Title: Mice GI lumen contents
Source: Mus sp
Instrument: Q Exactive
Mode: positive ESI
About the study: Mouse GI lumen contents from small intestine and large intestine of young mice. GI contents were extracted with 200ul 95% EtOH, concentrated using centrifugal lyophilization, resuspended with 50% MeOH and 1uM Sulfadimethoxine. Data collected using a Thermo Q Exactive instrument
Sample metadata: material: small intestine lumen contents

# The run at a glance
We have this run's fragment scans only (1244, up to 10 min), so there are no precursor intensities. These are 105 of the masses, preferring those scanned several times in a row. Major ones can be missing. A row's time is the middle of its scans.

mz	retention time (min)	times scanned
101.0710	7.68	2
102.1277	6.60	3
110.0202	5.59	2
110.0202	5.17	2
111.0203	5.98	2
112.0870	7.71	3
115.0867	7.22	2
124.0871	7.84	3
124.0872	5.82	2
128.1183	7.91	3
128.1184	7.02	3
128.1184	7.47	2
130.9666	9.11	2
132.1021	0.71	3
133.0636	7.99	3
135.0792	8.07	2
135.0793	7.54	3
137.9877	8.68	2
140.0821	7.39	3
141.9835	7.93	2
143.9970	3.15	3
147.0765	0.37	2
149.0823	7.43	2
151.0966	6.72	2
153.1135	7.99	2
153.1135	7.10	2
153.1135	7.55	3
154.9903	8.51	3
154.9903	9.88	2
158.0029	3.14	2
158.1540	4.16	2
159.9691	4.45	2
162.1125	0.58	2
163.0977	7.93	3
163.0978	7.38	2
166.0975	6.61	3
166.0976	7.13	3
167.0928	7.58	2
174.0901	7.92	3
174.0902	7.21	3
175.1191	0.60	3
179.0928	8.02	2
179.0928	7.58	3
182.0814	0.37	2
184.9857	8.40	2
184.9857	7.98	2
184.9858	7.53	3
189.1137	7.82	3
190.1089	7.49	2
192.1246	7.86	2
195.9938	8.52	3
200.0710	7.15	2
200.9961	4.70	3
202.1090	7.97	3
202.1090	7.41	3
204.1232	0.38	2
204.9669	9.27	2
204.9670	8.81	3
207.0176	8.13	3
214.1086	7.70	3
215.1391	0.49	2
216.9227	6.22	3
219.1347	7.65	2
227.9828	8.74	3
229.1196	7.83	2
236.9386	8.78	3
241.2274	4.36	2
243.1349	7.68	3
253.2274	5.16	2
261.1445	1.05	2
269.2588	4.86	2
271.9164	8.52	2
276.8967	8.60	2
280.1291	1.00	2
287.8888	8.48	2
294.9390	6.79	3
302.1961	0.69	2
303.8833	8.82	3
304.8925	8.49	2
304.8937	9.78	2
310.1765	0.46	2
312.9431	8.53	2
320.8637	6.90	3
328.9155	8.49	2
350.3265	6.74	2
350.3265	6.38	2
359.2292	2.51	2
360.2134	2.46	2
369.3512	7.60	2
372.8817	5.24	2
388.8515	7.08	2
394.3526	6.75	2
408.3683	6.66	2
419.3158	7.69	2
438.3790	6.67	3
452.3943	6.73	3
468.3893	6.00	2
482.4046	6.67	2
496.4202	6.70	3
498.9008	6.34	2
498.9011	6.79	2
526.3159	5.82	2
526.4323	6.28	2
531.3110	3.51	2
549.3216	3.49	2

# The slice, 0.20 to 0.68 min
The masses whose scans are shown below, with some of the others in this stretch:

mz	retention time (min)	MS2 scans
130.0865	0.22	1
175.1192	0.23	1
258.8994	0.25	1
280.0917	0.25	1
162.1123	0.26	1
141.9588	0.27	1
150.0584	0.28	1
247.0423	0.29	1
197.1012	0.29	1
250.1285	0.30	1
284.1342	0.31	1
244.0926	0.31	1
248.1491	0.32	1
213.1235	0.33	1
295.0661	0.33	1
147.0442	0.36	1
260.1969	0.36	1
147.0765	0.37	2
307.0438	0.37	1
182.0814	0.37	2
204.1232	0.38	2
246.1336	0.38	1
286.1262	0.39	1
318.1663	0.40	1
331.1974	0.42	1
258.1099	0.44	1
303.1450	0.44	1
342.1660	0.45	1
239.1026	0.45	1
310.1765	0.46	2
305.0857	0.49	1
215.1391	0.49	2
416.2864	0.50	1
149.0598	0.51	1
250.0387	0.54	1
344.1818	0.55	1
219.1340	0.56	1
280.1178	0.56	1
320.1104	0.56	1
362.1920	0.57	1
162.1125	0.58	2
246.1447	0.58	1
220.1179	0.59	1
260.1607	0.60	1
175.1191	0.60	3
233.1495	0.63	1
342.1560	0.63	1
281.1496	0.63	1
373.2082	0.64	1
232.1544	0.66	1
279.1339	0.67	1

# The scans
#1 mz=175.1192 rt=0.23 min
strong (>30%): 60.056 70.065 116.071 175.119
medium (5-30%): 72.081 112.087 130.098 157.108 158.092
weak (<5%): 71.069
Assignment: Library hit: Arginine; C6H14N4O2; [M+H]+; C(CCNC(=N)N)C(N)C(=O)O. (Organic acids and derivatives / Carboxylic acids and derivatives).
Assigned peaks: 70.065 C4H8N+; 72.081 C4H10N+; 112.087 C5H10N3+ loss of CH5NO2; 116.071 C5H10NO2+ loss of CH5N3; 130.098 C5H12N3O+ loss of CH3NO; 157.108 C6H13N4O+ loss of H2O; 158.092 C6H12N3O2+ loss of NH3; 175.119 precursor

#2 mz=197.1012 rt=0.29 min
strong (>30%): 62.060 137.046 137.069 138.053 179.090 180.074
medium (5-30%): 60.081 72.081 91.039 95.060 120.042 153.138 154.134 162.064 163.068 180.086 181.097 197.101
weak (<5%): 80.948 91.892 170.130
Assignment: Comes out with scan 1, and the two masses fit one molecule, C6H14N4O2, as [M+H]+ there and [M+Na]+ here. That would make the ion C6H14N4NaO2+.
Possible structures for C6H14N4O2 [M+Na]+ (probability): Arginine, NC(N)=NCCCC(N)C(=O)O (0.23); none of these (0.77)
Assigned peaks: 60.081 C3H10N+; 62.060 C2H8NO+; 72.081 C4H10N+; 95.060 C5H7N2+; 120.042 C5H7NNaO+ loss of CH7N3O; 137.069 C5H10N2NaO+ loss of CH4N2O; 138.053 C5H9NNaO2+ loss of CH5N3; 179.090 C6H12N4NaO+ loss of H2O; 180.074 C6H11N3NaO2+ loss of NH3; 197.101 precursor

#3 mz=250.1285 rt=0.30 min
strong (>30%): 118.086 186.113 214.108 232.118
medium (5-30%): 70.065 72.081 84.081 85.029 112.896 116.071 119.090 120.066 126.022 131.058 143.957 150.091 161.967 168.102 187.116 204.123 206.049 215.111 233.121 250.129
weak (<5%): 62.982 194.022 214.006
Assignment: Likely formula C10H19NO6 ([M+H]+, ion C10H20NO6+). (p = 0.96). Likely class: Carboxylic acids and derivatives.
Possible structures for C10H19NO6 [M+H]+ (probability): CC(C)C(NCC1(O)OCC(O)C1O)C(=O)O (in silico) (0.14); CC(C)C(NCC(=O)C(O)C(O)CO)C(=O)O (0.13); O=C(O)CCCCNCC1(O)OCC(O)C1O (0.04); none of these (0.69)
Assigned peaks: 70.065 C4H8N+; 72.081 C4H10N+; 84.081 C5H10N+; 85.029 C4H5O2+; 116.071 C5H10NO2+; 118.086 C5H12NO2+; 120.066 C4H10NO3+; 150.091 C9H12NO+; 168.102 C9H14NO2+; 186.113 C9H16NO3+ loss of CH2O2 + H2O; 204.123 C9H18NO4+ loss of CH2O2; 214.108 C10H16NO4+ loss of 2 H2O; 232.118 C10H18NO5+ loss of H2O; 250.129 precursor

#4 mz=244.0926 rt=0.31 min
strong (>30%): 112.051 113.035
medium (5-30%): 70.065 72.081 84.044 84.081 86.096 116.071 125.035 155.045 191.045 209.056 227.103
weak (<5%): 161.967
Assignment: Likely formula C9H13N3O5 ([M+H]+, ion C9H14N3O5+). (p = 0.86).
Assigned peaks: 70.065 C4H8N+; 72.081 C4H10N+; 84.044 C4H6NO+; 84.081 C5H10N+; 86.096 C5H12N+; 112.051 C4H6N3O+; 113.035 C4H5N2O2+; 116.071 C5H10NO2+; 125.035 C5H5N2O2+; 155.045 C6H7N2O3+ loss of C3H7NO2; 191.045 C9H7N2O3+ loss of 2 H2O + NH3; 209.056 C9H9N2O4+ loss of H2O + NH3

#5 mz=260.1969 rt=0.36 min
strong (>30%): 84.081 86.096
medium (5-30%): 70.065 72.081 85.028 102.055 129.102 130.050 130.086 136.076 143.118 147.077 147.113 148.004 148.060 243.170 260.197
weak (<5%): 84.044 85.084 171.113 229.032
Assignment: Likely formula C12H25N3O3 ([M+H]+, ion C12H26N3O3+). (p = 0.96). Likely class: Carboxylic acids and derivatives.
Possible structures for C12H25N3O3 [M+H]+ (probability): isoleucyl-lysine, CCC(C)C(N)C(=O)NC(CCCCN)C(=O)O (0.17); leucyllysine, CC(C)CC(N)C(=O)NC(CCCCN)C(=O)O (0.10); H-Lys-Leu-OH, CC(C)CC(NC(=O)C(N)CCCCN)C(=O)O (0.04); Lysyl-Isoleucine, CCC(C)C(NC(=O)C(N)CCCCN)C(=O)O (0.04); none of these (0.65)
Assigned peaks: 70.065 C4H8N+; 72.081 C4H10N+; 84.044 C4H6NO+; 84.081 C5H10N+; 85.028 C4H5O2+; 86.096 C5H12N+; 102.055 C4H8NO2+; 129.102 C6H13N2O+; 130.050 C5H8NO3+; 130.086 C6H12NO2+; 136.076 C8H10NO+; 143.118 C7H15N2O+; 147.077 C5H11N2O3+; 147.113 C6H15N2O2+; 171.113 C8H15N2O2+ loss of C4H11NO; 243.170 C12H23N2O3+ loss of NH3; 260.197 precursor

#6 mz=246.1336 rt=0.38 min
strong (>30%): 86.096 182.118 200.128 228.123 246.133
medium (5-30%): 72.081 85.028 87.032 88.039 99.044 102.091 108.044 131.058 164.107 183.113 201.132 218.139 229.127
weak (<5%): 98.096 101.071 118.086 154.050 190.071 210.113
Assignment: Ion formula C11H20NO5+; adduct and structure open. (p = 1.00). Likely class: Carboxylic acids and derivatives.
Assigned peaks: 72.081 C4H10N+; 85.028 C4H5O2+; 86.096 C5H12N+; 88.039 C3H6NO2+; 98.096 C6H12N+; 99.044 C5H7O2+; 102.091 C5H12NO+; 108.044 C6H6NO+; 118.086 C5H12NO2+; 164.107 C10H14NO+; 182.118 C10H16NO2+ loss of CH2O2 + H2O; 190.071 C7H12NO5+ loss of C4H8; 200.128 C10H18NO3+ loss of CH2O2; 210.113 C11H16NO3+ loss of 2 H2O; 218.139 C10H20NO4+ loss of CO; 228.123 C11H18NO4+ loss of H2O; 246.133 precursor

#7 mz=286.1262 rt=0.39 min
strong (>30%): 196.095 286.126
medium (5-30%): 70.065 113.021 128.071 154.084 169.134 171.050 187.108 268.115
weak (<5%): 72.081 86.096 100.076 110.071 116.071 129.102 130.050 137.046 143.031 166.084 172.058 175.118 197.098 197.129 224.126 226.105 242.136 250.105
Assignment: Ion formula C11H21NNaO6+; adduct and structure open. (p = 0.91).
Possible structures for C11H21NO6 [M+Na]+ (probability): CCC(C)C(NCC(=O)C(O)C(O)CO)C(=O)O (0.07); CC(C)CC(NCC(=O)C(O)C(O)CO)C(=O)O (0.07); none of these (0.86)
Assigned peaks: 70.065 C4H8N+; 72.081 C4H10N+; 86.096 C5H12N+; 100.076 C5H10NO+; 113.021 C3H6NaO3+; 116.071 C5H10NO2+; 128.071 C6H10NO2+; 130.050 C5H8NO3+; 143.031 C4H8NaO4+; 154.084 C6H13NNaO2+; 166.084 C7H13NNaO2+; 172.058 C5H11NNaO4+; 196.095 C8H15NNaO3+ loss of C3H6O3; 224.126 C10H19NNaO3+ loss of CH2O3; 226.105 C9H17NNaO4+ loss of C2H4O2; 242.136 C10H21NNaO4+ loss of CO2; 268.115 C11H19NNaO5+ loss of H2O; 286.126 precursor

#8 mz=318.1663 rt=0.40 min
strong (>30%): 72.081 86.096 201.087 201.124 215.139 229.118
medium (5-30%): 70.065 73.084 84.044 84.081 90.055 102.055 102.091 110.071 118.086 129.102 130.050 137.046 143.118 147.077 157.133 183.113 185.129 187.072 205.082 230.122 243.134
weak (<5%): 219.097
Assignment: Likely formula C13H23N3O6 ([M+H]+, ion C13H24N3O6+). (p = 0.98).
Assigned peaks: 70.065 C4H8N+; 72.081 C4H10N+; 84.044 C4H6NO+; 84.081 C5H10N+; 86.096 C5H12N+; 90.055 C3H8NO2+; 102.055 C4H8NO2+; 102.091 C5H12NO+; 110.071 C5H8N3+; 118.086 C5H12NO2+; 129.102 C6H13N2O+; 130.050 C5H8NO3+; 143.118 C7H15N2O+; 147.077 C5H11N2O3+; 157.133 C8H17N2O+; 183.113 C9H15N2O2+; 185.129 C9H17N2O2+; 187.072 C7H11N2O4+; 201.087 C8H13N2O4+; 201.124 C9H17N2O3+; 205.082 C7H13N2O5+; 215.139 C10H19N2O3+; 219.097 C8H15N2O5+ loss of C5H9NO; 229.118 C10H17N2O4+ loss of C3H7NO2; 243.134 C11H19N2O4+ loss of C2H5NO2

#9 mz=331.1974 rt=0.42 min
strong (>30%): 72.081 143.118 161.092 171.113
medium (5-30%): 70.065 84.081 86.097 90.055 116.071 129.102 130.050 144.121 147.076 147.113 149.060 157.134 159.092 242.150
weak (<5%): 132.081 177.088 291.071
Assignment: Likely formula C14H26N4O5 ([M+H]+, ion C14H27N4O5+). (p = 0.98). Likely class: Polypeptides.
Assigned peaks: 70.065 C4H8N+; 72.081 C4H10N+; 84.081 C5H10N+; 86.097 C5H12N+; 90.055 C3H8NO2+; 116.071 C5H10NO2+; 129.102 C6H13N2O+; 130.050 C5H8NO3+; 132.081 C9H10N+; 143.118 C7H15N2O+; 147.076 C5H11N2O3+; 147.113 C6H15N2O2+; 149.060 C9H9O2+; 157.134 C8H17N2O+; 159.092 C10H11N2+; 161.092 C6H13N2O3+; 171.113 C8H15N2O2+; 177.088 C6H13N2O4+; 242.150 C11H20N3O3+ loss of C3H7NO2

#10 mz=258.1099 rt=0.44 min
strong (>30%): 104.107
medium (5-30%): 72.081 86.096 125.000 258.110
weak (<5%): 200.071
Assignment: Level 3: C8H20NO6P | [M+H]+ | Glycero-3-phosphocholine or isomer | C[N+](C)(C)CCOP(=O)([O-])OCC(O)CO. Belongs to Lipids and lipid-like molecules / Glycerophospholipids.
Assigned peaks: 86.096 C5H12N+; 104.107 C5H14NO+; 125.000 C2H6O4P+; 258.110 precursor

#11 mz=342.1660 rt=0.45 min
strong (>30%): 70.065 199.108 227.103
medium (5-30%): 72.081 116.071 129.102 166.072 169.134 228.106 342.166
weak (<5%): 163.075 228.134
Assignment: Likely formula C15H23N3O6 ([M+H]+, ion C15H24N3O6+). (p = 0.99).
Possible structures for C15H23N3O6 [M+H]+ (probability): Pro-Glu-Pro, O=C(O)CCC(NC(=O)C1CCCN1)C(=O)N1CCCC1C(=O)O (0.08); Glu-Pro-Pro, NC(CCC(=O)O)C(=O)N1CCCC1C(=O)N1CCCC1C(=O)O (0.08); none of these (0.84)
Assigned peaks: 70.065 C4H8N+; 72.081 C4H10N+; 116.071 C5H10NO2+; 129.102 C6H13N2O+; 163.075 C10H11O2+; 169.134 C9H17N2O+; 199.108 C9H15N2O3+; 227.103 C10H15N2O4+; 228.134 C10H18N3O3+; 342.166 precursor

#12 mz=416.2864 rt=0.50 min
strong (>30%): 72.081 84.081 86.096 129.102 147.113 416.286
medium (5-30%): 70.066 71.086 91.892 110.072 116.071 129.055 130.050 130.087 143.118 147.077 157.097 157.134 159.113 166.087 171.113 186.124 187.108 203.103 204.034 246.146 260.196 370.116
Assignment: Likely formula C19H37N5O5 ([M+H]+, ion C19H38N5O5+). (p = 0.95). Likely class: Polypeptides.
Assigned peaks: 70.066 C4H8N+; 71.086 C5H11+; 72.081 C4H10N+; 84.081 C5H10N+; 86.096 C5H12N+; 110.072 C5H8N3+; 116.071 C5H10NO2+; 129.055 C6H9O3+; 129.102 C6H13N2O+; 130.050 C5H8NO3+; 130.087 C6H12NO2+; 143.118 C7H15N2O+; 147.077 C5H11N2O3+; 147.113 C6H15N2O2+; 157.097 C7H13N2O2+; 157.134 C8H17N2O+; 159.113 C7H15N2O2+; 166.087 C9H12NO2+; 171.113 C8H15N2O2+; 186.124 C8H16N3O2+; 187.108 C8H15N2O3+; 203.103 C8H15N2O4+; 246.146 C10H20N3O4+; 260.196 C12H26N3O3+; 416.286 precursor

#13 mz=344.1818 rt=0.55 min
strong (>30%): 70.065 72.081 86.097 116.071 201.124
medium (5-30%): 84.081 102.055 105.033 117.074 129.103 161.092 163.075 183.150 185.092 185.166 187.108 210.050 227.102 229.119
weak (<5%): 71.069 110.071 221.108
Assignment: Likely formula C15H25N3O6 ([M+H]+, ion C15H26N3O6+). (p = 0.95). Likely class: Carboxylic acids and derivatives.
Possible structures for C15H25N3O6 [M+H]+ (probability): Val-Glu-Pro, CC(C)C(N)C(=O)NC(CCC(=O)O)C(=O)N1CCCC1C(=O)O (0.38); Glu-Val-Pro, CC(C)C(NC(=O)C(N)CCC(=O)O)C(=O)N1CCCC1C(=O)O (0.11); none of these (0.51)
Assigned peaks: 70.065 C4H8N+; 72.081 C4H10N+; 84.081 C5H10N+; 86.097 C5H12N+; 102.055 C4H8NO2+; 105.033 C7H5O+; 110.071 C5H8N3+; 116.071 C5H10NO2+; 129.103 C6H13N2O+; 161.092 C6H13N2O3+; 163.075 C10H11O2+; 183.150 C10H19N2O+; 185.092 C8H13N2O3+; 185.166 C10H21N2O+; 187.108 C8H15N2O3+; 201.124 C9H17N2O3+; 227.102 C10H15N2O4+; 229.119 C10H17N2O4+

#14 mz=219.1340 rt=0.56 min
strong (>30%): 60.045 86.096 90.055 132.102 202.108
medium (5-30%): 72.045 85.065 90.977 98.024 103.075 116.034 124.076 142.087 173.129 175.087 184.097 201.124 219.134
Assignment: Likely formula C9H18N2O4 ([M+H]+, ion C9H19N2O4+). (p = 0.95). Likely class: Carboxylic acids and derivatives.
Possible structures for C9H18N2O4 [M+H]+ (probability): Pantothenamide, CC(C)(CO)C(O)C(=O)NCCC(N)=O (0.47); CC(C)(CN)C(O)C(=O)NCCC(=O)O (0.04); none of these (0.49)
Assigned peaks: 60.045 C2H6NO+; 72.045 C3H6NO+; 85.065 C5H9O+; 86.096 C5H12N+; 90.055 C3H8NO2+; 98.024 C4H4NO2+; 103.075 C5H11O2+; 116.034 C4H6NO3+; 124.076 C7H10NO+; 132.102 C6H14NO2+ loss of C3H5NO2; 142.087 C7H12NO2+ loss of C2H7NO2; 173.129 C8H17N2O2+ loss of CH2O2; 184.097 C9H14NO3+ loss of H2O + NH3; 201.124 C9H17N2O3+ loss of H2O; 202.108 C9H16NO4+ loss of NH3; 219.134 precursor

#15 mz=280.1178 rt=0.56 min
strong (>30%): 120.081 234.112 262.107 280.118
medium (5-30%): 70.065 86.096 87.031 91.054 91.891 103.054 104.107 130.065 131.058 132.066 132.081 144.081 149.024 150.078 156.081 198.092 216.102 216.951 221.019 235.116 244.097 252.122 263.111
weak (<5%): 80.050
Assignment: Ion formula C14H18NO5+; adduct and structure open. (p = 0.99).
Assigned peaks: 70.065 C4H8N+; 80.050 C5H6N+; 86.096 C5H12N+; 91.054 C7H7+; 103.054 C8H7+; 120.081 C8H10N+; 130.065 C9H8N+; 132.066 C5H10NO3+; 132.081 C9H10N+; 144.081 C10H10N+; 149.024 C8H5O3+; 156.081 C11H10N+; 198.092 C13H12NO+; 216.102 C13H14NO2+ loss of CH2O2 + H2O; 234.112 C13H16NO3+ loss of CH2O2; 244.097 C14H14NO3+ loss of 2 H2O; 252.122 C13H18NO4+ loss of CO; 262.107 C14H16NO4+ loss of H2O; 280.118 precursor

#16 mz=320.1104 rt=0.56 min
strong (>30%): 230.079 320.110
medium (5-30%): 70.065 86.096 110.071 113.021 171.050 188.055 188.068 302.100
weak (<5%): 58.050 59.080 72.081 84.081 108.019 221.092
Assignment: Likely formula C14H19NO6 ([M+Na]+, ion C14H19NNaO6+). (p = 0.93). Likely class: Carboxylic acids and derivatives.
Possible structures for C14H19NO6 [M+Na]+ (probability): O=C(O)C(Cc1ccccc1)NC1OC(CO)C(O)C1O (0.07); O=C(O)C(Cc1ccccc1)NCC(=O)C(O)C(O)CO (0.06); O=CC(NC(Cc1ccccc1)C(=O)O)C(O)C(O)CO (in silico) (0.05); none of these (0.82)
Assigned peaks: 70.065 C4H8N+; 72.081 C4H10N+; 84.081 C5H10N+; 86.096 C5H12N+; 113.021 C3H6NaO3+; 188.055 C7H10NO5+; 188.068 C9H11NNaO2+; 230.079 C11H13NNaO3+ loss of C3H6O3; 302.100 C14H17NNaO5+ loss of H2O; 320.110 precursor

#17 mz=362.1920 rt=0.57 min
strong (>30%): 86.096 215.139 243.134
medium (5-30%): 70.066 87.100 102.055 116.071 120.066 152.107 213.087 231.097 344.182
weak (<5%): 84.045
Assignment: Likely formula C15H27N3O7 ([M+H]+, ion C15H28N3O7+). (p = 0.97). Likely class: Polypeptides.
Possible structures for C15H27N3O7 [M+H]+ (probability): Ile-Glu-Thr, CCC(C)C(N)C(=O)NC(CCC(=O)O)C(=O)NC(C(=O)O)C(C)O (0.25); Leu-Glu-Thr, CC(C)CC(N)C(=O)NC(CCC(=O)O)C(=O)NC(C(=O)O)C(C)O (0.05); none of these (0.70)
Assigned peaks: 70.066 C4H8N+; 84.045 C4H6NO+; 86.096 C5H12N+; 102.055 C4H8NO2+; 116.071 C5H10NO2+; 120.066 C4H10NO3+; 152.107 C9H14NO+; 213.087 C9H13N2O4+; 215.139 C10H19N2O3+; 231.097 C9H15N2O5+; 243.134 C11H19N2O4+; 344.182 C15H26N3O6+ loss of H2O

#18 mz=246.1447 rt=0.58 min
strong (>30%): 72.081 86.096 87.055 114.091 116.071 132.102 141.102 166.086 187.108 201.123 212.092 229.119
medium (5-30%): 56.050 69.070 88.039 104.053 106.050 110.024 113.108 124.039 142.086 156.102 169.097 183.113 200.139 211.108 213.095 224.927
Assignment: Likely formula C10H19N3O4 ([M+H]+, ion C10H20N3O4+). (p = 0.94). Likely class: Carboxylic acids and derivatives.
Possible structures for C10H19N3O4 [M+H]+ (probability): Asparaginyl-Isoleucine, CCC(C)C(NC(=O)C(N)CC(N)=O)C(=O)O (0.18); Asn-Leu, CC(C)CC(NC(=O)C(N)CC(N)=O)C(=O)O (0.04); none of these (0.78)
Assigned peaks: 56.050 C3H6N+; 69.070 C5H9+; 72.081 C4H10N+; 86.096 C5H12N+; 87.055 C3H7N2O+; 88.039 C3H6NO2+; 106.050 C3H8NO3+; 110.024 C5H4NO2+; 113.108 C6H13N2+; 114.091 C6H12NO+; 116.071 C5H10NO2+; 124.039 C6H6NO2+; 132.102 C6H14NO2+; 141.102 C7H13N2O+; 142.086 C7H12NO2+; 156.102 C8H14NO2+ loss of C2H6N2O2; 166.086 C9H12NO2+; 169.097 C8H13N2O2+ loss of C2H7NO2; 183.113 C9H15N2O2+ loss of CH5NO2; 187.108 C8H15N2O3+ loss of C2H5NO; 200.139 C9H18N3O2+ loss of CH2O2; 201.123 C9H17N2O3+ loss of CH3NO; 211.108 C10H15N2O3+ loss of H2O + NH3; 229.119 C10H17N2O4+ loss of NH3

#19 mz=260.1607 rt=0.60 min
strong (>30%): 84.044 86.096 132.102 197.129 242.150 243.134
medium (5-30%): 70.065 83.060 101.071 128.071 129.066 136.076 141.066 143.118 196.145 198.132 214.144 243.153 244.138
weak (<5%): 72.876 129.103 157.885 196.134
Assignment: Likely formula C11H21N3O4 ([M+H]+, ion C11H22N3O4+). (p = 0.98). Likely class: Carboxylic acids and derivatives.
Possible structures for C11H21N3O4 [M+H]+ (probability): Gln-Ile, CCC(C)C(NC(=O)C(N)CCC(N)=O)C(=O)O (0.10); Gln-Leu, CC(C)CC(NC(=O)C(N)CCC(N)=O)C(=O)O (0.06); none of these (0.84)
Assigned peaks: 70.065 C4H8N+; 83.060 C4H7N2+; 84.044 C4H6NO+; 86.096 C5H12N+; 101.071 C4H9N2O+; 128.071 C6H10NO2+; 129.066 C5H9N2O2+; 129.103 C6H13N2O+; 132.102 C6H14NO2+; 136.076 C8H10NO+; 141.066 C6H9N2O2+; 143.118 C7H15N2O+; 196.145 C10H18N3O+ loss of CH2O2 + H2O; 197.129 C10H17N2O2+ loss of CH5NO2; 242.150 C11H20N3O3+ loss of H2O; 243.134 C11H19N2O4+ loss of NH3

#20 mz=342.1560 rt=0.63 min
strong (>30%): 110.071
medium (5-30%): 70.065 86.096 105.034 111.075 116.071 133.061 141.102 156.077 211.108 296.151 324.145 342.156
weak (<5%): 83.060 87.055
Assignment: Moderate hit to His Trp from METLIN, NC(Cc1c[nH]cn1)C(=O)NC(Cc1c[nH]c2ccccc12)C(=O)O; C17H19N5O3 as [M+H]+. The formula is firmer than the structure. Belongs to Organic acids and derivatives > Carboxylic acids and derivatives.
Assigned peaks: 83.060 C4H7N2+; 110.071 C5H8N3+; 156.077 C6H10N3O2+; 296.151 C16H18N5O+ loss of CH2O2; 324.145 C17H18N5O2+ loss of H2O; 342.156 precursor

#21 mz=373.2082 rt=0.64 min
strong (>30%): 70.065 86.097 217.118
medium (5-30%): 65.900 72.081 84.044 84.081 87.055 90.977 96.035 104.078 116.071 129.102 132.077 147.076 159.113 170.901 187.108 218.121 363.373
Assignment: Likely formula C16H28N4O6 ([M+H]+, ion C16H29N4O6+). (p = 0.97).
Assigned peaks: 70.065 C4H8N+; 72.081 C4H10N+; 84.044 C4H6NO+; 84.081 C5H10N+; 86.097 C5H12N+; 87.055 C3H7N2O+; 116.071 C5H10NO2+; 129.102 C6H13N2O+; 132.077 C4H10N3O2+; 147.076 C5H11N2O3+; 159.113 C7H15N2O2+; 187.108 C8H15N2O3+; 217.118 C9H17N2O4+

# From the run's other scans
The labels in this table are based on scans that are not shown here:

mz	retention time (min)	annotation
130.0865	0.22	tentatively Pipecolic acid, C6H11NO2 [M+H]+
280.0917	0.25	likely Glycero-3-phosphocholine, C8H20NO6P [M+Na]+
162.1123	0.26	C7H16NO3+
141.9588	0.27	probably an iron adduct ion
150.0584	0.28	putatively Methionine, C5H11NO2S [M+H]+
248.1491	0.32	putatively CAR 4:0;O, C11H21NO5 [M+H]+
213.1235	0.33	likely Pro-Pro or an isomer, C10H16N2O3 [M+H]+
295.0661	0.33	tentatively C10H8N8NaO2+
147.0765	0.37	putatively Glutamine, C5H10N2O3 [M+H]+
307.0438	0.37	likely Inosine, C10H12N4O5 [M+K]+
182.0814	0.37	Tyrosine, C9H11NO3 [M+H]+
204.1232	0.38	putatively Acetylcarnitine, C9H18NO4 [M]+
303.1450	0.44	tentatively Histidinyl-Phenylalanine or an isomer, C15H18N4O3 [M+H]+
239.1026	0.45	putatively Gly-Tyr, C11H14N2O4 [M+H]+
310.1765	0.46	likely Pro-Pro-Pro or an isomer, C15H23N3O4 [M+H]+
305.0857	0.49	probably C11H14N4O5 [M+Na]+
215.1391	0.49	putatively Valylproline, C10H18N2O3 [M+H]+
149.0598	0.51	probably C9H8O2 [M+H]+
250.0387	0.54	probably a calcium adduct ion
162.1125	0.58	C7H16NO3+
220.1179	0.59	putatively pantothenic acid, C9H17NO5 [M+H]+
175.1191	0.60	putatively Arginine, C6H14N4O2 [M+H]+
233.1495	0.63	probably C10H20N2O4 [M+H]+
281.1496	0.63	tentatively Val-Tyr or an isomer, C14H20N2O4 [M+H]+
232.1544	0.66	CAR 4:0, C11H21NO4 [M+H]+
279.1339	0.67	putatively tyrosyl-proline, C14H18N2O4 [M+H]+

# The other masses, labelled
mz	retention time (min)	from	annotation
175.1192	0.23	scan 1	putatively Arginine, C6H14N4O2 [M+H]+
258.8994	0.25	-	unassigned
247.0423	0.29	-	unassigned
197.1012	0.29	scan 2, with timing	probably [M+Na]+ of the molecule that gives 175.1192 (putatively Arginine)
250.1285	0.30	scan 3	probably C10H19NO6 [M+H]+
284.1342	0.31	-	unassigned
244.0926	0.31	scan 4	probably C9H13N3O5 [M+H]+
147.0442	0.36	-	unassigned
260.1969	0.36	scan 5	probably C12H25N3O3 [M+H]+
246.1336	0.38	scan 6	C11H20NO5+
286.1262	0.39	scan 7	C11H21NNaO6+
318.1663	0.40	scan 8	probably C13H23N3O6 [M+H]+
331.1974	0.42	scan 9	probably C14H26N4O5 [M+H]+
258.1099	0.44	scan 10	tentatively Glycero-3-phosphocholine or an isomer, C8H20NO6P [M+H]+
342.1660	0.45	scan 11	probably C15H23N3O6 [M+H]+
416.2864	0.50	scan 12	probably C19H37N5O5 [M+H]+
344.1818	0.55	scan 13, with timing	probably [M+H-H2O]+ of the molecule that gives 362.1920 (C15H27N3O7)
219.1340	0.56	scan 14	probably C9H18N2O4 [M+H]+
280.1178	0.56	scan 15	C14H18NO5+
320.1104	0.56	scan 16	probably C14H19NO6 [M+Na]+
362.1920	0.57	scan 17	probably C15H27N3O7 [M+H]+
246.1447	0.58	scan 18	probably C10H19N3O4 [M+H]+
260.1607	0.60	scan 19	probably C11H21N3O4 [M+H]+
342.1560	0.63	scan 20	tentatively His Trp from METLIN or an isomer, C17H19N5O3 [M+H]+
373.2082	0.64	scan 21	probably C16H28N4O6 [M+H]+

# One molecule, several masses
- At 0.23 min, 2 masses probably come from one molecule, putatively Arginine (C6H14N4O2): 175.1192 [M+H]+ and 197.1012 [M+Na]+.
- At 0.57 min, 2 masses probably come from one molecule, C15H27N3O7: 362.1920 [M+H]+ and 344.1818 [M+H-H2O]+.